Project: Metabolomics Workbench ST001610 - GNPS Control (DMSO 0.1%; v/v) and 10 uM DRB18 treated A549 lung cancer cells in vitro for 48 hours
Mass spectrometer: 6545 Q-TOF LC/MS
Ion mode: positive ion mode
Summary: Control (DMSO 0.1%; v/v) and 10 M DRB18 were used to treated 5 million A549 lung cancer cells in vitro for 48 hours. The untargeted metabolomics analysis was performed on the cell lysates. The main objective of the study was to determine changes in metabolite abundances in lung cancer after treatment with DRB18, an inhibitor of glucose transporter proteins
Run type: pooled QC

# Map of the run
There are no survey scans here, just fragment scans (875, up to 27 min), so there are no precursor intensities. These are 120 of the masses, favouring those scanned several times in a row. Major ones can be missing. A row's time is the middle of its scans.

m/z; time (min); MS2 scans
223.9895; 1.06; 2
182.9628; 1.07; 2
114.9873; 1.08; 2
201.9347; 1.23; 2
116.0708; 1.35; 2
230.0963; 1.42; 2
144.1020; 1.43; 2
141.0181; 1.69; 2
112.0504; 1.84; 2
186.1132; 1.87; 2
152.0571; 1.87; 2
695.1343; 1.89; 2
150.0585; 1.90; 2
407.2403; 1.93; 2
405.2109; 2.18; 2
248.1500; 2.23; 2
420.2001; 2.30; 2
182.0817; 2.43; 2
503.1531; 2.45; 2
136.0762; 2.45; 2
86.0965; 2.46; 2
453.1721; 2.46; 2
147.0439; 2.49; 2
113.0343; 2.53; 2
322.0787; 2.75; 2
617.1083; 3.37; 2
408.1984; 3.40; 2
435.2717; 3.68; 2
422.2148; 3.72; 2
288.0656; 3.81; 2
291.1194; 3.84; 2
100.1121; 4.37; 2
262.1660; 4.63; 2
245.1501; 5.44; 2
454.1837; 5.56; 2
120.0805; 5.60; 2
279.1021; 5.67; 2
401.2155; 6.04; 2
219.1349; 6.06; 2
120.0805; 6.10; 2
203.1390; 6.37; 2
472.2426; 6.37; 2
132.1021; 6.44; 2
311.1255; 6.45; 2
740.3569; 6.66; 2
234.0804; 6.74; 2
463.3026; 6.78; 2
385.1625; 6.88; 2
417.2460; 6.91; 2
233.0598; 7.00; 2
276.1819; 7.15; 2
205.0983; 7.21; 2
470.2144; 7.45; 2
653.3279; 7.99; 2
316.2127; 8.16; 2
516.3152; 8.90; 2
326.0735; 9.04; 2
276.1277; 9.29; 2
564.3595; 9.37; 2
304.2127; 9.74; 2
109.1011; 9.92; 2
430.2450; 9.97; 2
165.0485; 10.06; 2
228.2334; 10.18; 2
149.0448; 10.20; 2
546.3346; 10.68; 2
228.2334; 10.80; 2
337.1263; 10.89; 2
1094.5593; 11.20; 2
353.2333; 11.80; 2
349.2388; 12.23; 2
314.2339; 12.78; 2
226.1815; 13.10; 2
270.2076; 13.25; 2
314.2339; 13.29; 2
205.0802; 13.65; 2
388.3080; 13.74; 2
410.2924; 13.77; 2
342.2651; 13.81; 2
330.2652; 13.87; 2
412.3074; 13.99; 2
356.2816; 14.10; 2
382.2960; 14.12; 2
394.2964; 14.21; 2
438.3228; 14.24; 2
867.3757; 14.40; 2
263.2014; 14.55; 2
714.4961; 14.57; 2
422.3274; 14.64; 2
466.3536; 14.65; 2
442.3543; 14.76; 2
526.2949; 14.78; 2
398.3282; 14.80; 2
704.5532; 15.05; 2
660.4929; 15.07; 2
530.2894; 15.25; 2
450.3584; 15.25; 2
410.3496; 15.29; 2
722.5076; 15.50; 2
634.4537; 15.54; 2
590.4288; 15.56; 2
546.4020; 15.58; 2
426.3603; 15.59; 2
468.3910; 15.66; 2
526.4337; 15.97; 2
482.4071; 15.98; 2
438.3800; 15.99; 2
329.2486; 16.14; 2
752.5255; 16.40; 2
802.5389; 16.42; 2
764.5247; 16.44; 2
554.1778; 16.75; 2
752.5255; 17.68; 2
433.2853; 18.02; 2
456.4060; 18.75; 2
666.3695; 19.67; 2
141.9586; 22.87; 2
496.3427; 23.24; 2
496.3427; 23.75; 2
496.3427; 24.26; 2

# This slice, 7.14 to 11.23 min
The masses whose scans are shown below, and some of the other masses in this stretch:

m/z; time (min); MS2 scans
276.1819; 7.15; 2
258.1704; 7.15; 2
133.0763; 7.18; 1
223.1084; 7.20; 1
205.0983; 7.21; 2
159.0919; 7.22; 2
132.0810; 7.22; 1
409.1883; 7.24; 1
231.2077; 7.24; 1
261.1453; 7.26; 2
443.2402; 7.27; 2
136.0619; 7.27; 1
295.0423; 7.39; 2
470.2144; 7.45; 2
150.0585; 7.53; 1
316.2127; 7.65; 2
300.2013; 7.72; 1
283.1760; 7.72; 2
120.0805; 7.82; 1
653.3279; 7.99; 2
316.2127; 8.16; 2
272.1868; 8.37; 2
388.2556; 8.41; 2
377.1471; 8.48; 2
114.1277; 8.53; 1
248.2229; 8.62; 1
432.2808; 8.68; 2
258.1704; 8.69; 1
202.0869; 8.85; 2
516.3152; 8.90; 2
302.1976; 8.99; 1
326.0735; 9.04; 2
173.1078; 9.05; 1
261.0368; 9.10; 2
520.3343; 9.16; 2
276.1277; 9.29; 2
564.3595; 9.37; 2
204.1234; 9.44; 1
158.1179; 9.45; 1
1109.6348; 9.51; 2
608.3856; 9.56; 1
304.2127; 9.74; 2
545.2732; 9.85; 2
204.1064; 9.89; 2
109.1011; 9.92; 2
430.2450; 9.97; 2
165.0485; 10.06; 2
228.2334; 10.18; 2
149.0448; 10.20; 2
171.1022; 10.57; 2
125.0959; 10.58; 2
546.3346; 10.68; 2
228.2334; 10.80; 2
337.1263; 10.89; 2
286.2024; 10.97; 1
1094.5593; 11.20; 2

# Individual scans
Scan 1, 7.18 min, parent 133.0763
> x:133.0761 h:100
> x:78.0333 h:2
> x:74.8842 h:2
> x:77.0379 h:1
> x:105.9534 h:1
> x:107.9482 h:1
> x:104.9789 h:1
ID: Fragment formulas: 78.0333 C5H4N+, 77.0379 C6H5+. Ion formula probably C8H9N2+.

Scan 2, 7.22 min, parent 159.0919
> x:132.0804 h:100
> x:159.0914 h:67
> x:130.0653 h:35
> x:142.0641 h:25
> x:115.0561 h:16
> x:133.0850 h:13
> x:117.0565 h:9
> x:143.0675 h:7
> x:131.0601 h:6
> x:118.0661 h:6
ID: Mass differences fit NH3 to 142.0641, HCN to 132.0804. C10H11N2+; most likely C10H10N2 as [M+H]+. No structure assigned.
Possible structures for C10H10N2 [M+H]+ (probability): 0.15 1,2,3,4-tetrahydropyrrolo[2,3-b]indole, c1ccc2c3c([nH]c2c1)NCC3; 0.85 other

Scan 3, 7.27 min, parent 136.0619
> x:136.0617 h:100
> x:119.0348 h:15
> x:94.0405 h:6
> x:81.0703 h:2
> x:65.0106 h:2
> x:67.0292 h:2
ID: Fragments: 119.0348 C5H3N4+, 94.0405 C4H4N3+, 67.0292 C3H3N2+. Composition C5H6N5+; not identified further. Class: Imidazopyrimidines.

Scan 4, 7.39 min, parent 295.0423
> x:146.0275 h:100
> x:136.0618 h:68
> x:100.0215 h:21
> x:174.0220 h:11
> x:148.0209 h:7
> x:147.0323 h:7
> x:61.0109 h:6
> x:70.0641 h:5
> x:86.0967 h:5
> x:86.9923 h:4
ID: Ion formula probably C9H15N2O5S2+. Class: Carboxylic acids and derivatives.
Possible structures for C9H14N2O5S2 [M+H]+ (probability): 0.07 CC1(C(=O)NC(CS)C(=O)O)NC(C(=O)O)CS1 (in silico); 0.03 O=C(O)C(CS)NC(=O)C1CSCC(C(=O)O)N1 (in silico); 0.90 other

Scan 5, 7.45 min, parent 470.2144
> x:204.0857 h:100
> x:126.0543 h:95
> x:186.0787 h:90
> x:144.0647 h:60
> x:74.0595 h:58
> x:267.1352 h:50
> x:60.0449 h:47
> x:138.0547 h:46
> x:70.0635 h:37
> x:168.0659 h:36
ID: C21H32N3O9+; most likely C21H31N3O9 as [M+H]+. No structure assigned. Class: Carboxylic acids and derivatives.
Possible structures for C21H31N3O9 [M+H]+ (probability): 0.22 CC(=O)NC1C(OC(C)C(N)C(=O)NC(Cc2ccccc2)C(=O)O)OC(CO)C(O)C1O (in silico); 0.78 other

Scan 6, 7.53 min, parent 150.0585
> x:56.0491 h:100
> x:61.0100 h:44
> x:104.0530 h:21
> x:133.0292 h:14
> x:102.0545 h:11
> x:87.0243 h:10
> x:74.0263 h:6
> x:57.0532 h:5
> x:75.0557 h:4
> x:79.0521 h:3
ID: Methionine, C5H11NO2S, [M+H]+, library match (level 2). SMILES CSCCC(N)C(=O)O Stereochemistry is not determined. Class: Organic acids and derivatives / Carboxylic acids and derivatives.

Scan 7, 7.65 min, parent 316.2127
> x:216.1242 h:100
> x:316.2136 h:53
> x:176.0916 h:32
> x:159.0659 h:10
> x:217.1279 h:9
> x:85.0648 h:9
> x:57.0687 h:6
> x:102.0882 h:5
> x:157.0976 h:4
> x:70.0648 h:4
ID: Tentatively COC(=O)CCC(=O)OCCN1C(C)(C)CC(O)CC1(C)C (C16H29NO5, [M+H]+).
Possible structures for C16H29NO5 [M+H]+ (probability): 0.63 COC(=O)CCC(=O)OCCN1C(C)(C)CC(O)CC1(C)C; 0.06 C=C(CC(=O)OC)OOCCN1C(C)(C)CC(O)CC1(C)C; 0.03 COC(=O)CCC(=O)OCCN1C(C)(C)CCC(O)C1(C)C; 0.28 other

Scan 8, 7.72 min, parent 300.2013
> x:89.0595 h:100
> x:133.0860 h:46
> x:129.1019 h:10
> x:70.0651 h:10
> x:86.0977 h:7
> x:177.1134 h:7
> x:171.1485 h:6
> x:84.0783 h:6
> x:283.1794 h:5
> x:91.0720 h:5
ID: Ion formula probably C12H30NO7+. Another ion of the same compound would help confirm this.

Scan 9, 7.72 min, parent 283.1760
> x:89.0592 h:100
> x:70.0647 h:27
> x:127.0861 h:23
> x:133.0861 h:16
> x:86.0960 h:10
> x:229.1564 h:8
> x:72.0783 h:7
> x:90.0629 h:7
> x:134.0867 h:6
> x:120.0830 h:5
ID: By mass alone: 89.0592 C4H9O2+, 86.0960 C5H12N+, 70.0647 C4H8N+. No formula scored well. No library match.

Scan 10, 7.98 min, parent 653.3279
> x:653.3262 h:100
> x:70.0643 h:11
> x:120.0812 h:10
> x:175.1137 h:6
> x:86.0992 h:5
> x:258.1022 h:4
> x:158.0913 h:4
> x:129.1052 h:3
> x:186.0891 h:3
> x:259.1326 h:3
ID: By mass alone: 120.0812 C8H10N+, 70.0643 C4H8N+. No formula scored well. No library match.

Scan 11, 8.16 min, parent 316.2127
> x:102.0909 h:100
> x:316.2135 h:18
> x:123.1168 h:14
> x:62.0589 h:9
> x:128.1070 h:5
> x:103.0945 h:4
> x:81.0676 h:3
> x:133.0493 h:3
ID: Fragments: 123.1168 C9H15+, 102.0909 C5H12NO+. C16H30NO5+; most likely C16H29NO5 as [M+H]+. No structure assigned. Class: Fatty Acyls.
Possible structures for C16H29NO5 [M+H]+ (probability): 0.11 COC(=O)CCC(=O)OCCN1C(C)(C)CC(O)CC1(C)C; 0.03 CC1(C)CC(OC(=O)CCCC(=O)O)CC(C)(C)N1CCO (in silico); 0.03 COC(=O)CCC(=O)OC1CC(C)(C)N(CCO)C(C)(C)C1 (in silico); 0.83 other

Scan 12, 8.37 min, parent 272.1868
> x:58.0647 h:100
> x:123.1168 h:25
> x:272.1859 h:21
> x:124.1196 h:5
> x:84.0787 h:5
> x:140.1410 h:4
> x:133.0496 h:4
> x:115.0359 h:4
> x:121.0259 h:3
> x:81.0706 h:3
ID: C14H26NO4+; most likely C14H25NO4 as [M+H]+. No structure assigned. Class: Fatty Acyls.
Possible structures for C14H25NO4 [M+H]+ (probability): 0.25 COC(=O)CCC(=O)OC1CC(C)(C)NC(C)(C)C1; 0.23 CC1(C)CC(OC(=O)CCCC(=O)O)CC(C)(C)N1; 0.04 CC(CC(=O)OC1CC(C)(C)NC(C)(C)C1)C(=O)O; 0.48 other

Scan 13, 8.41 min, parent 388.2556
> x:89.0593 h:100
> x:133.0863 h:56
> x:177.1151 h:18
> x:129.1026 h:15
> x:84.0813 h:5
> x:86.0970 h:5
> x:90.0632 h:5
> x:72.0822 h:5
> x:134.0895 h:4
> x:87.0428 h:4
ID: Likely Octaethylene glycol, OCCOCCOCCOCCOCCOCCOCCOCCO (C16H34O9, [M+NH4]+). Class: Organooxygen compounds. A better scan would help confirm this.
Possible structures for C16H34O9 [M+NH4]+ (probability): 0.82 Octaethylene glycol, OCCOCCOCCOCCOCCOCCOCCOCCO; 0.18 other

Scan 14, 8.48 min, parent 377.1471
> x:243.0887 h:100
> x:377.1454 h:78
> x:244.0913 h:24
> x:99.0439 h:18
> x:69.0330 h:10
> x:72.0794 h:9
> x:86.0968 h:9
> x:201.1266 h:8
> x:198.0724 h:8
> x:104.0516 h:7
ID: Assigned ions: 243.0887 C12H11N4O2+, 99.0439 C5H7O2+, 69.0330 C4H5O+. Formula C17H20N4O6, ion [M+H]+. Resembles Riboflavin (c12cc(C)c(C)cc1n(CC(O)C(O)C(O)CO)c1nc(=O)[nH]c(=O)c-1n2) but not peak for peak; possibly an isomer. Class: Organoheterocyclic compounds > Pteridines and derivatives.

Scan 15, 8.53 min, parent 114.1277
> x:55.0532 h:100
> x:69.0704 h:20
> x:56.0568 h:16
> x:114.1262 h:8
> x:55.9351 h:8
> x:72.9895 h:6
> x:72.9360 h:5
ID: Composition C7H16N+; not identified further.

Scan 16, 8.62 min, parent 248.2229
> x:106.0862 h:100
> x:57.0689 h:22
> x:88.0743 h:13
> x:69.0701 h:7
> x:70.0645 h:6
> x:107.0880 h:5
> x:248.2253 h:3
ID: Fragment formulas: 106.0862 C4H12NO2+, 69.0701 C5H9+, 57.0689 C4H9+. C13H30NO3+; most likely C13H29NO3 as [M+H]+. No structure assigned. Class: Organonitrogen compounds.

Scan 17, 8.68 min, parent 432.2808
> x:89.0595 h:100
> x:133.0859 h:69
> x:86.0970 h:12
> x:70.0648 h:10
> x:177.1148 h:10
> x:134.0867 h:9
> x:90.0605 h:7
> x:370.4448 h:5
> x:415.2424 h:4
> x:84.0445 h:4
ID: Assigned ions: 133.0859 C6H13O3+, 89.0595 C4H9O2+. Likely Nonaethylene glycol, OCCOCCOCCOCCOCCOCCOCCOCCOCCO (C18H38O10, [M+NH4]+). Class: Organooxygen compounds.
Possible structures for C18H38O10 [M+NH4]+ (probability): 0.82 Nonaethylene glycol, OCCOCCOCCOCCOCCOCCOCCOCCOCCO; 0.18 other

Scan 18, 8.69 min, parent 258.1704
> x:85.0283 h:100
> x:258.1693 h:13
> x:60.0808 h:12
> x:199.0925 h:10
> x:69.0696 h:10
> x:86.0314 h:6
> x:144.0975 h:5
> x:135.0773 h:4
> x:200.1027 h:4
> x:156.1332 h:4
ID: Ion formula probably C13H24NO4+. This spectrum alone may not be enough to confirm it.

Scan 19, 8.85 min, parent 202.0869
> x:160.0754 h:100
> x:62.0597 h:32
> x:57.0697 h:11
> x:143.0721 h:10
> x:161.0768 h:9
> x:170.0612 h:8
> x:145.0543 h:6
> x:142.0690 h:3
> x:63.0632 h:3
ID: Mass differences fit C2H2O to 160.0754. Ion formula probably C12H12NO2+.
Possible structures for C12H13NO3 [M+H-H2O]+ (probability): 0.19 methyl 3-hydroxy-3-(1H-indol-3-yl)propanoate, COC(=O)CC(O)c1c[nH]c2ccccc12; 0.81 other

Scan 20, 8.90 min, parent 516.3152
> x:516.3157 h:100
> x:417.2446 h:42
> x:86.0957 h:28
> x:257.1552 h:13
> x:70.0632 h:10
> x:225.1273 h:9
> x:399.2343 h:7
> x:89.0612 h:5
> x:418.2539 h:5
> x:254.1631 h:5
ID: By mass alone: 86.0957 C5H12N+. No formula scored well. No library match.

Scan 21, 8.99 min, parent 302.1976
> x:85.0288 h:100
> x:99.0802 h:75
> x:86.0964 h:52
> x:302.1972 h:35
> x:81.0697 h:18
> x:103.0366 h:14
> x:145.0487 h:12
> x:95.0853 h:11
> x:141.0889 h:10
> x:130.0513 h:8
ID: Fragment formulas: 99.0802 C6H11O+, 85.0288 C4H5O2+. [M+H]+ of CAR 8:1;O, C15H27NO5 (rule-based lipid annotation). The places of the oxygens and of any double bond are not determined.

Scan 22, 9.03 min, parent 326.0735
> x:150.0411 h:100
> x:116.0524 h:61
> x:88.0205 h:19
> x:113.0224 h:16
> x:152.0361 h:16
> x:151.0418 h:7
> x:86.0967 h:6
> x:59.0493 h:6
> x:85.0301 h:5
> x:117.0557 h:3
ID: Mass differences fit C6H8O6 to 150.0411. Fragment formulas: 150.0411 C5H12NS2+, 116.0524 C5H10NS+, 113.0224 C5H5O3+, 88.0205 C3H6NS+, 86.0967 C5H12N+, 59.0493 C3H7O+. Likely CCN(CC)C(=S)SC1OC(C(=O)O)C(O)C(O)C1O (C11H19NO6S2, [M+H]+).
Possible structures for C11H19NO6S2 [M+H]+ (probability): 0.77 CCN(CC)C(=S)SC1OC(C(=O)O)C(O)C(O)C1O; 0.23 other

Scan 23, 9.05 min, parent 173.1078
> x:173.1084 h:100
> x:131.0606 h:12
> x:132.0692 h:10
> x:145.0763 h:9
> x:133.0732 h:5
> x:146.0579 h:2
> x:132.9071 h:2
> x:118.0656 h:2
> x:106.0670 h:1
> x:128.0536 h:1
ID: Composition C11H13N2+; not identified further.

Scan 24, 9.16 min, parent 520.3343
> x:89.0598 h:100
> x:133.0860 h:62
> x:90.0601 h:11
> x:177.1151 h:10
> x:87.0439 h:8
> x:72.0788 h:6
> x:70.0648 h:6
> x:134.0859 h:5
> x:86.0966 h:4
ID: Composition C22H50NO12+; not identified further. Class: Organooxygen compounds.

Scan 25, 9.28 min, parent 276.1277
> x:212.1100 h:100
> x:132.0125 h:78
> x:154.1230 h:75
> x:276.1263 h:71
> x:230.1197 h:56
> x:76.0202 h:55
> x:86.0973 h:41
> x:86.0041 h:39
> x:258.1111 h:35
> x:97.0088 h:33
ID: Mass differences fit CH2O2 + H2O to 212.1100. Assigned ions: 230.1197 C11H20NO2S+, 212.1100 C11H18NOS+, 154.1230 C9H16NO+, 132.0125 C4H6NO2S+, 86.0973 C5H12N+. Tentatively 2-(7-carboxyheptyl)-1,3-thiazolidine-4-carboxylic acid, O=C(O)CCCCCCCC1NC(C(=O)O)CS1 (C12H21NO4S, [M+H]+). Class: Carboxylic acids and derivatives.
Possible structures for C12H21NO4S [M+H]+ (probability): 0.64 2-(7-carboxyheptyl)-1,3-thiazolidine-4-carboxylic acid, O=C(O)CCCCCCCC1NC(C(=O)O)CS1; 0.36 other

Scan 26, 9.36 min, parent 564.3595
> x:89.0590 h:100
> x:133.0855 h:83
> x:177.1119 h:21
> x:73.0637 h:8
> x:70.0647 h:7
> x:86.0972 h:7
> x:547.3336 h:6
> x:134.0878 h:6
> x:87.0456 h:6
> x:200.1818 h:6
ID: Assigned ions: 133.0855 C6H13O3+, 89.0590 C4H9O2+. Composition C24H54NO13+; not identified further. Class: Organooxygen compounds.

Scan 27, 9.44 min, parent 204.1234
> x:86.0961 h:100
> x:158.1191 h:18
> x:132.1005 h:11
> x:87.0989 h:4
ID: Composition C9H18NO4+; not identified further. Class: Carboxylic acids and derivatives. A better scan would help confirm this.

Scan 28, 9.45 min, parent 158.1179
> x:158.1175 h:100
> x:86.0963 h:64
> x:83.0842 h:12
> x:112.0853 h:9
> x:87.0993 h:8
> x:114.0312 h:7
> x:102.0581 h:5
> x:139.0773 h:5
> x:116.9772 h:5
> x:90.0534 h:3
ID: Mass differences fit C2H5NO2 to 83.0842. C8H16NO2+; most likely C8H15NO2 as [M+H]+. No structure assigned. A better scan would help confirm this.

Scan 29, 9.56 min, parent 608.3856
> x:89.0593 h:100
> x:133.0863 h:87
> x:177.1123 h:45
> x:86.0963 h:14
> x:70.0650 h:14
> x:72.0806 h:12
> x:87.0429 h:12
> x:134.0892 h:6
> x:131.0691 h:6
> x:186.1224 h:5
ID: Composition C26H58NO14+; not identified further. Class: Organooxygen compounds.

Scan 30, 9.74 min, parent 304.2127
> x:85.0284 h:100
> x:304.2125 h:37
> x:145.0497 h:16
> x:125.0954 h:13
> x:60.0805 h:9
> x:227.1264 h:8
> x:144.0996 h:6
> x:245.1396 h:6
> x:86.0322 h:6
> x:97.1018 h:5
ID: acylcarnitine; CAR 8:0;O; C15H29NO5; [M+H]+.

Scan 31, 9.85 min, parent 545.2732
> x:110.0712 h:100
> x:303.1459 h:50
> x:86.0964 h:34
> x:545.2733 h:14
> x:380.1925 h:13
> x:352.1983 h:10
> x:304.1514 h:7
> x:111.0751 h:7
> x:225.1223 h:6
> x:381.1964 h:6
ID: C26H37N6O7+; most likely C26H36N6O7 as [M+H]+. No structure assigned. Class: Polypeptides.

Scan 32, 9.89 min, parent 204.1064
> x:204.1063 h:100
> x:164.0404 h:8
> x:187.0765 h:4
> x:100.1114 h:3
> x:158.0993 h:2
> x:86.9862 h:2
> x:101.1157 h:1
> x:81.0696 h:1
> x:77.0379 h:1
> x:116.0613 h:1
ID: Mass differences fit CH2O2 to 158.0993. Ion formula probably C9H18NO2S+. This spectrum alone may not be enough to confirm it.

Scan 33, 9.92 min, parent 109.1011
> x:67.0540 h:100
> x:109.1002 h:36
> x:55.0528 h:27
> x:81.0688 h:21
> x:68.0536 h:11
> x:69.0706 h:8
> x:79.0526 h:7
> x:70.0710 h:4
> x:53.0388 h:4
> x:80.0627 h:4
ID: Fragment formulas: 81.0688 C6H9+, 69.0706 C5H9+, 67.0540 C5H7+. Composition C8H13+; not identified further.

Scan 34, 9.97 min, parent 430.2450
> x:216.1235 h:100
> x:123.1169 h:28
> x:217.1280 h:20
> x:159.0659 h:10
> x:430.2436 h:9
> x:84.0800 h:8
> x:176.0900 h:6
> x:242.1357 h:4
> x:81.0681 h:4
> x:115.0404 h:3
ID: Peaks explained: 216.1235 C10H18NO4+, 159.0659 C7H11O4+, 123.1169 C9H15+, 84.0800 C5H10N+. Likely COC(=O)CCC(=O)OCCN1C(C)(C)CC(OC(=O)CCC(=O)OC)CC1(C)C (C21H35NO8, [M+H]+). Class: Carboxylic acids and derivatives.
Possible structures for C21H35NO8 [M+H]+ (probability): 0.77 COC(=O)CCC(=O)OCCN1C(C)(C)CC(OC(=O)CCC(=O)OC)CC1(C)C; 0.23 other

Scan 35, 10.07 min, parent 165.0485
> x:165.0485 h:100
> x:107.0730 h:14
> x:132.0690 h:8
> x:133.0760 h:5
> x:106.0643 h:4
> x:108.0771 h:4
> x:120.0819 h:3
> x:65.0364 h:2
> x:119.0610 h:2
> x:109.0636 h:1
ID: C8H9N2S+; most likely C8H8N2S as [M+H]+. No structure assigned. Class: Benzimidazoles.
Possible structures for C8H8N2S [M+H]+ (probability): 0.17 5-methyl-1,3-dihydrobenzimidazole-2-thione, Cc1ccc2[nH]c(=S)[nH]c2c1; 0.09 4-methyl-1,3-dihydrobenzimidazole-2-thione, Cc1cccc2[nH]c(=S)[nH]c12; 0.06 1-Methyl-1,3-dihydro-2H-benzimidazole-2-thione, Cn1c(=S)[nH]c2ccccc21; 0.03 3-methyl-1H-pyrazolo[1,5-a]pyridine-2-thione, Cc1c(=S)[nH]n2ccccc12; 0.65 other

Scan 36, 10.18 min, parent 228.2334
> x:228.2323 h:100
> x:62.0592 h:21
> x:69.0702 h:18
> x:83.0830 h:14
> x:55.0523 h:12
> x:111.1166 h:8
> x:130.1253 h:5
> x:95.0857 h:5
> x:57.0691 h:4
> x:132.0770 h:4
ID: C14H30NO+; most likely C14H29NO as [M+H]+. No structure assigned. A better scan would help confirm this.
Possible structures for C14H29NO [M+H]+ (probability): 0.38 2-(cyclododecylamino)ethanol, OCCNC1CCCCCCCCCCC1; 0.07 2-(dodec-1-enylamino)ethanol, CCCCCCCCCCC=CNCCO; 0.55 other

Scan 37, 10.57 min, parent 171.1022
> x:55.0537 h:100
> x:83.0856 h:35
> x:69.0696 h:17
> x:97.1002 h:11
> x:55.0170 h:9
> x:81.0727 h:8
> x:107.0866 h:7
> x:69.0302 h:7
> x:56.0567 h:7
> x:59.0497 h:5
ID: Composition C9H15O3+; not identified further. Class: Lactones.

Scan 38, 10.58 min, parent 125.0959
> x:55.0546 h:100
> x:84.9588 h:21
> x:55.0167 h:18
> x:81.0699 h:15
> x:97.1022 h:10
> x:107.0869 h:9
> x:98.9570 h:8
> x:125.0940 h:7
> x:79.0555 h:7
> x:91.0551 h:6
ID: Peaks explained: 97.1022 C7H13+, 91.0551 C7H7+, 81.0699 C6H9+, 55.0546 C4H7+. C8H13O+; most likely C8H12O as [M+H]+. No structure assigned.

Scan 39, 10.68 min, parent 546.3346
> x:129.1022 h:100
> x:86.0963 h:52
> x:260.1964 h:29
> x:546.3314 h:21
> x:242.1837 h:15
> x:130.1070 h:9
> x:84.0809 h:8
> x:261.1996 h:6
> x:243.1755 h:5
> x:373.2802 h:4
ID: By mass alone: 86.0963 C5H12N+, 84.0809 C5H10N+. No formula scored well. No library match.

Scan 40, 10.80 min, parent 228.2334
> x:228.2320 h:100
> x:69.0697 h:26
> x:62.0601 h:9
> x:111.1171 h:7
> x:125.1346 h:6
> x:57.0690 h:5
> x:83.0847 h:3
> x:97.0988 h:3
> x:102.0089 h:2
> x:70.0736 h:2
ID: C14H30NO+; most likely C14H29NO as [M+H]+. No structure assigned.

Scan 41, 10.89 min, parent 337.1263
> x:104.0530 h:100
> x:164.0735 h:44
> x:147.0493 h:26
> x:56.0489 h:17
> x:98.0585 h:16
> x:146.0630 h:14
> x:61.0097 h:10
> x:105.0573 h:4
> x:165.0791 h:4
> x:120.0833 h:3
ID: C13H25N2O4S2+; most likely C13H24N2O4S2 as [M+H]+. No structure assigned. Class: Carboxylic acids and derivatives.
Possible structures for C13H24N2O4S2 [M+H]+ (probability): 0.20 COC(=O)C(CCSC)NC(=O)C(CCSC)NC(C)=O (in silico); 0.80 other

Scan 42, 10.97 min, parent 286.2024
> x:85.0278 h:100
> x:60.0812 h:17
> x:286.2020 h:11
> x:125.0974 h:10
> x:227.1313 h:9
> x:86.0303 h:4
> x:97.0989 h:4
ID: Ion formula probably C15H28NO4+. This spectrum alone may not be enough to confirm it.

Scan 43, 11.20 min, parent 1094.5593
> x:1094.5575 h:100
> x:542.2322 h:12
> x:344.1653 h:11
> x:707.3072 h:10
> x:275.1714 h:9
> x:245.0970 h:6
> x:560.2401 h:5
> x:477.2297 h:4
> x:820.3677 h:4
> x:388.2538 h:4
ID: No formula scored well. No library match.

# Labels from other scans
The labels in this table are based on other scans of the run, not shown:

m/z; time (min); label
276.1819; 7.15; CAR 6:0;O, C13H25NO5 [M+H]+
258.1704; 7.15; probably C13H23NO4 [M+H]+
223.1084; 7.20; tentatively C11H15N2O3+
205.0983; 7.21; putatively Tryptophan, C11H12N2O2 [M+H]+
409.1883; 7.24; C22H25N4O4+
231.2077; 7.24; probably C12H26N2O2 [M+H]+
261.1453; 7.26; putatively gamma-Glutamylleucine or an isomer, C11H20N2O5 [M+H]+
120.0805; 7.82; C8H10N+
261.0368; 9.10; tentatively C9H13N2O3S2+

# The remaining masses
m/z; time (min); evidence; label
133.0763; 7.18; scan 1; tentatively C8H9N2+
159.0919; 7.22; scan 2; probably C10H10N2 [M+H]+
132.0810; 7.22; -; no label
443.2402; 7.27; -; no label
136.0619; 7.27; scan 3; C5H6N5+
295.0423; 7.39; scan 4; tentatively C9H15N2O5S2+
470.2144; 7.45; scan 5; probably C21H31N3O9 [M+H]+
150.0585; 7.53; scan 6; putatively Methionine, C5H11NO2S [M+H]+
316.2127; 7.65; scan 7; tentatively COC(=O)CCC(=O)OCCN1C(C)(C)CC(O)CC1(C)C, C16H29NO5 [M+H]+, usually a lab contaminant
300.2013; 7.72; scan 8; tentatively C12H30NO7+
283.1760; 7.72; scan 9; no label
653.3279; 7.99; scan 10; no label
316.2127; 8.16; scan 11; probably C16H29NO5 [M+H]+
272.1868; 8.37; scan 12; probably C14H25NO4 [M+H]+
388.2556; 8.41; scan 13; likely Octaethylene glycol, C16H34O9 [M+NH4]+, usually a lab contaminant
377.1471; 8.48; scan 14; tentatively Riboflavin or an isomer, C17H20N4O6 [M+H]+
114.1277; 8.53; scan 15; C7H16N+
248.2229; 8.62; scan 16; probably C13H29NO3 [M+H]+
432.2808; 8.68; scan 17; likely Nonaethylene glycol, C18H38O10 [M+NH4]+, usually a lab contaminant
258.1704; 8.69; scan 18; tentatively C13H24NO4+
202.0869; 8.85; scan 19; tentatively C12H12NO2+
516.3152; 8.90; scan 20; no label
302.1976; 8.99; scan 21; CAR 8:1;O, C15H27NO5 [M+H]+
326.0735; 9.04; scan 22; likely CCN(CC)C(=S)SC1OC(C(=O)O)C(O)C(O)C1O, C11H19NO6S2 [M+H]+
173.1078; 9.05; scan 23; C11H13N2+
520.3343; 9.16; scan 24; C22H50NO12+
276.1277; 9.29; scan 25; tentatively 2-(7-carboxyheptyl)-1,3-thiazolidine-4-carboxylic acid, C12H21NO4S [M+H]+
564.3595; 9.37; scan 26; C24H54NO13+
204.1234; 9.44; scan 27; probably C9H18NO4+
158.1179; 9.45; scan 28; probably C8H15NO2 [M+H]+
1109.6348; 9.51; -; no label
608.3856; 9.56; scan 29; C26H58NO14+
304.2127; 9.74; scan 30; CAR 8:0;O, C15H29NO5 [M+H]+
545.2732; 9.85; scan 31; probably C26H36N6O7 [M+H]+
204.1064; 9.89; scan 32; tentatively C9H18NO2S+
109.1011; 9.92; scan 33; C8H13+
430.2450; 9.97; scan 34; likely COC(=O)CCC(=O)OCCN1C(C)(C)CC(OC(=O)CCC(=O)OC)CC1(C)C, C21H35NO8 [M+H]+, usually a lab contaminant
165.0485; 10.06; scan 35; probably C8H8N2S [M+H]+
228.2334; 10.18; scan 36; probably C14H29NO [M+H]+
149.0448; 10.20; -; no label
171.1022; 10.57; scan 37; C9H15O3+
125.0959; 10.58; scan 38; probably C8H12O [M+H]+
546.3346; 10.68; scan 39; no label
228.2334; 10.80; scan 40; probably C14H29NO [M+H]+
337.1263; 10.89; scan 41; probably C13H24N2O4S2 [M+H]+
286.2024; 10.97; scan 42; tentatively C15H28NO4+
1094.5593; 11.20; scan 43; no label